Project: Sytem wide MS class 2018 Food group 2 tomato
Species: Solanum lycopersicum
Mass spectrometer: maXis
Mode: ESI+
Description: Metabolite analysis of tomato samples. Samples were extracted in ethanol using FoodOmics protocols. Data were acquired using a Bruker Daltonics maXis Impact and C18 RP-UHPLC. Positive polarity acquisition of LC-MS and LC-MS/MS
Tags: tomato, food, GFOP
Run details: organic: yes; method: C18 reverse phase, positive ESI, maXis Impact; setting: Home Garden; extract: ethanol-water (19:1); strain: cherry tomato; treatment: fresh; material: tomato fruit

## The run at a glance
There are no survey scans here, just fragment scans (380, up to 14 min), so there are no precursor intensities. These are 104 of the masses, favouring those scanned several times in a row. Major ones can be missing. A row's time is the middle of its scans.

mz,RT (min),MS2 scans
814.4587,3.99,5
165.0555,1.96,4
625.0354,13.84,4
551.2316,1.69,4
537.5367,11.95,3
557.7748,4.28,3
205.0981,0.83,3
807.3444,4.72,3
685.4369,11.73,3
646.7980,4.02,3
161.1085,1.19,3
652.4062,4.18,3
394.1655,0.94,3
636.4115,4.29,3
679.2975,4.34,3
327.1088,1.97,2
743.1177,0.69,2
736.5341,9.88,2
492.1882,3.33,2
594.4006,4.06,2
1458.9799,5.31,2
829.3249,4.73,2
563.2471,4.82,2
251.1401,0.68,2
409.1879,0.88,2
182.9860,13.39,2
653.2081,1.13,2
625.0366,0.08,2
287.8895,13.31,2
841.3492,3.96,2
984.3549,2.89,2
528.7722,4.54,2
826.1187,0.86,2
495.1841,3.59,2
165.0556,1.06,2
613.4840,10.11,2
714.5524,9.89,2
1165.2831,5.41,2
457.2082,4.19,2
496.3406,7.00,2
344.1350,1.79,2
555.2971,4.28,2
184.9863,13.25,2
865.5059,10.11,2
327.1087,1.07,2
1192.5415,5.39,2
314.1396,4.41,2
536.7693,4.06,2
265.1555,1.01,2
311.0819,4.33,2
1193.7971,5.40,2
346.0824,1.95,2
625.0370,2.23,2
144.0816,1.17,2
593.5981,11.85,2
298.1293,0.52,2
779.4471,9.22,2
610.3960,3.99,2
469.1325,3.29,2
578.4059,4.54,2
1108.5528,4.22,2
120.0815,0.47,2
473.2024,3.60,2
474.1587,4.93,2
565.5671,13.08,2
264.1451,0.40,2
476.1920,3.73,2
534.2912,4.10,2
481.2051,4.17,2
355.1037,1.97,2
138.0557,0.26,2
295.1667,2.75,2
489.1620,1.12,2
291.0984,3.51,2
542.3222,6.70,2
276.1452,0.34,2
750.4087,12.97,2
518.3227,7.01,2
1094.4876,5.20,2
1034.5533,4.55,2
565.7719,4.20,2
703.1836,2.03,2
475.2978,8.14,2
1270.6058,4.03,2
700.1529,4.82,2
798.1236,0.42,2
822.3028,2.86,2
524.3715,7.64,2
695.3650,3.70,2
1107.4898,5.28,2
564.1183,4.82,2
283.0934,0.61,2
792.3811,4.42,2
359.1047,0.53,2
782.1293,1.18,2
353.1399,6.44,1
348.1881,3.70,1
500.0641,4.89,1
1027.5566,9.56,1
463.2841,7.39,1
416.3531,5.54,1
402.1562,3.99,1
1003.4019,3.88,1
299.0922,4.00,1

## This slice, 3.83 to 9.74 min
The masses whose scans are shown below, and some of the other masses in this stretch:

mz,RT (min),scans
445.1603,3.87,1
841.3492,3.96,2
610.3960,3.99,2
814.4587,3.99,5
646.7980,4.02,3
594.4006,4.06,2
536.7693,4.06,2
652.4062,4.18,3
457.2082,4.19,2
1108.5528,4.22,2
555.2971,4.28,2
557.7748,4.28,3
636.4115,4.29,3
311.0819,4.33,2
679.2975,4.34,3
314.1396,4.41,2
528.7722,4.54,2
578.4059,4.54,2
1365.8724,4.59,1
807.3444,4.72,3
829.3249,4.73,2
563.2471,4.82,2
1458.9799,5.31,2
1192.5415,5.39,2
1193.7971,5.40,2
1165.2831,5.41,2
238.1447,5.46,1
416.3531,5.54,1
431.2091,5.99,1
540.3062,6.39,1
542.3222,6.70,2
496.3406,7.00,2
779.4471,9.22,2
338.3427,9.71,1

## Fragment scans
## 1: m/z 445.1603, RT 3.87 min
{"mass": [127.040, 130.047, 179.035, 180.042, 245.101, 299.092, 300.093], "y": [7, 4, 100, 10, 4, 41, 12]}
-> Ranked ion formulas (unconfirmed): C20H26N2NaO8+, score 0.12.

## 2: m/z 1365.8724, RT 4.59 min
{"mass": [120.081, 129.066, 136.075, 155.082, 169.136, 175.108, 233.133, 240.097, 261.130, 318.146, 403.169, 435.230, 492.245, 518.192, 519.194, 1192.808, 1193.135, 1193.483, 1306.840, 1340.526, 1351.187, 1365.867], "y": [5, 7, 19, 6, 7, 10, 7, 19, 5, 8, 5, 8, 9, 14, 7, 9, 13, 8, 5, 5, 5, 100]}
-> Small ions: 169.136 C9H17N2O+, 120.081 C8H10N+.

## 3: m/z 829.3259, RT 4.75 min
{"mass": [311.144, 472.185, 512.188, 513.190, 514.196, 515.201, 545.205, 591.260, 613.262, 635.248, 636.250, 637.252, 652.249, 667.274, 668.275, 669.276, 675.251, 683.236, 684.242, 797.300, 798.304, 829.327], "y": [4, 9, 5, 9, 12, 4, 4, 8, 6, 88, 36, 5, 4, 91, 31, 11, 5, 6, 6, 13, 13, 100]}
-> C41H50N4NaO13+; most likely C41H50N4O13 as [M+Na]+. No structure assigned. Estimated probability 0.82.
Fragment ions:
- 797.300: C40H46N4NaO12+
- 829.327: C41H50N4NaO13+ precursor
Structure candidates for C41H50N4O13 [M+Na]+, most likely first:
- C=CC1=C(C)C(Cc2[nH]c(C3c4[nH]c(Cc5[nH]c(C=O)c(C)c5CCOC5OC(CO)C(O)C(O)C5O)c(C)c4C(=O)C3C(=O)OC)c(CCC(=O)O)c2C)NC1=O (0.17)
- not listed (0.83)

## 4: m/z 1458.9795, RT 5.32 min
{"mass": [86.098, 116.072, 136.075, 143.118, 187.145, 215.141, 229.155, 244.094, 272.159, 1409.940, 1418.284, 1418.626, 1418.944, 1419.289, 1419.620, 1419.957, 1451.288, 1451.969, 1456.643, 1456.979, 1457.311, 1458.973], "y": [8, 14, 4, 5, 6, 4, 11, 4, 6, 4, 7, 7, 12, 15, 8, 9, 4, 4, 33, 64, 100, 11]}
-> Small ions: 116.072 C5H10NO2+, 86.098 C5H12N+.

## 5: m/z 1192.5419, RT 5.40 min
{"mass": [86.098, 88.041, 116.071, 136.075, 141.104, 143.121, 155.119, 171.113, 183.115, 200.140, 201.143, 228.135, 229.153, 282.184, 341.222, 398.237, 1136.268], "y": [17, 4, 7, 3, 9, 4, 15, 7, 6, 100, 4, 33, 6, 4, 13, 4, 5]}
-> Small ions: 116.071 C5H10NO2+, 86.098 C5H12N+.

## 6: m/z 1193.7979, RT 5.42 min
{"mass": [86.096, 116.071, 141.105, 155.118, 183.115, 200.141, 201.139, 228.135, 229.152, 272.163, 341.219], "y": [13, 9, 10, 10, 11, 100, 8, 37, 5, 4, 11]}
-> Small ions: 116.071 C5H10NO2+, 86.096 C5H12N+.

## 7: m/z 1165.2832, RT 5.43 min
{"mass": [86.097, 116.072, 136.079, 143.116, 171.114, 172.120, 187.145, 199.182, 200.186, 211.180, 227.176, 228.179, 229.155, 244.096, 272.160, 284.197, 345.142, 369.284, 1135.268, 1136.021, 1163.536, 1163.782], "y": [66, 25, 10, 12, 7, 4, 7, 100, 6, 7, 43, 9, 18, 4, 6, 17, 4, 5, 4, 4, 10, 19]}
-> Small ions: 116.072 C5H10NO2+, 86.097 C5H12N+.

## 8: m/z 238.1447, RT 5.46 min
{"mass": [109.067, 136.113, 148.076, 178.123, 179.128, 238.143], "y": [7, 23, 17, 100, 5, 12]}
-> C13H20NO3+; most likely C13H19NO3 as [M+H]+. No structure assigned. Estimated probability 0.85.
Fragment ions:
- 136.113: C9H14N+
- 148.076: C9H10NO+
- 178.123: C11H16NO+
- 238.143: C13H20NO3+ precursor

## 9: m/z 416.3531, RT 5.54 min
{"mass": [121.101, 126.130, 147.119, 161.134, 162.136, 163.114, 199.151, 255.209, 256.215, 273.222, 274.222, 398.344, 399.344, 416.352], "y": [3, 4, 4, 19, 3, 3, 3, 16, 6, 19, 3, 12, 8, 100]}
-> Ion formula probably C27H46NO2+. The call may need more than this one scan. Estimated probability 0.58.
Fragment ions:
- 121.101: C9H13+
- 147.119: C11H15+
- 161.134: C12H17+
- 273.222: C19H29O+
- 398.344: C27H44NO+
- 416.352: C27H46NO2+ precursor
Structure candidates for C27H45NO2 [M+H]+, most likely first:
- Tomatidine, CC1CCC2(NC1)OC1CC3C4CCC5CC(O)CCC5(C)C4CCC3(C)C1C2C (0.34)
- Teinemine, CC1CCC(C(C)C2C(O)CC3C4CC=C5CC(O)CCC5(C)C4CCC32C)NC1 (0.03)
- not listed (0.63)

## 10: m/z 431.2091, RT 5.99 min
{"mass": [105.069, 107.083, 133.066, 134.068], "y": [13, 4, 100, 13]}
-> Ion formula probably C24H31O7+. Estimated probability 0.73.
Fragment ions:
- 133.066: C9H9O+

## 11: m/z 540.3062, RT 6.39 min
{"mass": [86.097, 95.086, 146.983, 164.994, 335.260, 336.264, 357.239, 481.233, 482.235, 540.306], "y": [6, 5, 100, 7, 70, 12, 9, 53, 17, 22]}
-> C26H48NNaO7P+; most likely C26H48NO7P as [M+Na]+. No structure assigned. A better scan would help confirm this. Estimated probability 0.89.
Fragment ions:
- 86.097: C5H12N+
- 95.086: C7H11+
- 146.983: C2H5NaO4P+
- 164.994: C2H7NaO5P+
- 481.233: C23H39NaO7P+
- 540.306: C26H48NNaO7P+ precursor

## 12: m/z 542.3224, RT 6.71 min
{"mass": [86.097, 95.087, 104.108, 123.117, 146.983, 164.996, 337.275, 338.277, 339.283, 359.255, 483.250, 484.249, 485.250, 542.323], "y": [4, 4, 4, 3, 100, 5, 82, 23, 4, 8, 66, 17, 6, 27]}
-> C26H50NNaO7P+; most likely C26H50NO7P as [M+Na]+. No structure assigned. Estimated probability 1.00.
Fragment ions:
- 95.087: C7H11+
- 104.108: C5H14NO+
- 146.983: C2H5NaO4P+
- 359.255: C21H36NaO3+
- 483.250: C23H41NaO7P+
- 484.249: C22H40NNaO7P+
- 542.323: C26H50NNaO7P+ precursor

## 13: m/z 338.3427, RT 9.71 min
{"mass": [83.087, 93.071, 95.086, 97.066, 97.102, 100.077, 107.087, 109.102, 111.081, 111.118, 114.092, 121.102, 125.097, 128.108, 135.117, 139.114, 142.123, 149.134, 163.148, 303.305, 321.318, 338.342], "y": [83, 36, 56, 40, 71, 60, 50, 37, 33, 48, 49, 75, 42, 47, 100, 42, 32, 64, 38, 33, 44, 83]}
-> C22H44NO+; most likely C22H43NO as [M+H]+. No structure assigned. Estimated probability 0.97. Likely class: Fatty Acyls.
Fragment ions:
- 83.087: C6H11+
- 93.071: C7H9+
- 95.086: C7H11+
- 97.066: C6H9O+
- 97.102: C7H13+
- 100.077: C5H10NO+
- 107.087: C8H11+
- 109.102: C8H13+
- 111.081: C7H11O+
- 111.118: C8H15+
- 114.092: C6H12NO+
- 121.102: C9H13+
- 125.097: C8H13O+
- 128.108: C7H14NO+
- 135.117: C10H15+
- 139.114: C9H15O+
- 142.123: C8H16NO+
- 149.134: C11H17+
- 163.148: C12H19+
- 303.305: C22H39+
- 321.318: C22H41O+
- 338.342: C22H44NO+ precursor

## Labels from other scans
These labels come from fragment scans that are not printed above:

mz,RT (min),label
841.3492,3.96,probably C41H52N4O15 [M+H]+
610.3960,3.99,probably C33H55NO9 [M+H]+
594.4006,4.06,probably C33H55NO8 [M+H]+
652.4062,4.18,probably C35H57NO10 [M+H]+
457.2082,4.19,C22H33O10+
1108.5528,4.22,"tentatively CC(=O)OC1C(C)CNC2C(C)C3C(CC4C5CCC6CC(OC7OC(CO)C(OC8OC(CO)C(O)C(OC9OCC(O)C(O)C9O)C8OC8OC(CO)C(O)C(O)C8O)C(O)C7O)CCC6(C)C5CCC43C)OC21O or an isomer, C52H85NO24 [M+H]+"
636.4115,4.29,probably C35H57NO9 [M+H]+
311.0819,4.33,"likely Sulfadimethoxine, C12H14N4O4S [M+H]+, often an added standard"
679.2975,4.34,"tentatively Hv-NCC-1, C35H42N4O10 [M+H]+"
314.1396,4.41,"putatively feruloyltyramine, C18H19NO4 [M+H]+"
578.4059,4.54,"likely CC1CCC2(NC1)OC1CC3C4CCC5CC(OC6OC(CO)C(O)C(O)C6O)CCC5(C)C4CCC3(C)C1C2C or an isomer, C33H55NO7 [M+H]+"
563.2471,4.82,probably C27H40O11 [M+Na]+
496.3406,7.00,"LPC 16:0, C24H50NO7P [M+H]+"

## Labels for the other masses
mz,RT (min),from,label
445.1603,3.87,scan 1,not assigned
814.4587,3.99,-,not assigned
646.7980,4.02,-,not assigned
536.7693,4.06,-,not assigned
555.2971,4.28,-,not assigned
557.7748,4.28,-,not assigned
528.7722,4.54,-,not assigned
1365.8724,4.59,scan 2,not assigned
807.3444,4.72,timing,probably [M+H]+ of the molecule that gives 829.3249 (C41H50N4O13)
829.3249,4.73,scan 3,probably C41H50N4O13 [M+Na]+
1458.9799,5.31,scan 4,not assigned
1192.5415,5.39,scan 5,not assigned
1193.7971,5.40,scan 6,not assigned
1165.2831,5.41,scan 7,not assigned
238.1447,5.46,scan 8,probably C13H19NO3 [M+H]+
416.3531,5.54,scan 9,tentatively C27H46NO2+
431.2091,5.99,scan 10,tentatively C24H31O7+
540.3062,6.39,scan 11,probably C26H48NO7P [M+Na]+
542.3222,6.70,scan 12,probably C26H50NO7P [M+Na]+
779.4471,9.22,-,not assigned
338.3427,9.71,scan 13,probably C22H43NO [M+H]+

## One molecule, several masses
- At 4.73 min, 2 masses probably come from one molecule, C41H50N4O13: 829.3249 [M+Na]+ and 807.3444 [M+H]+.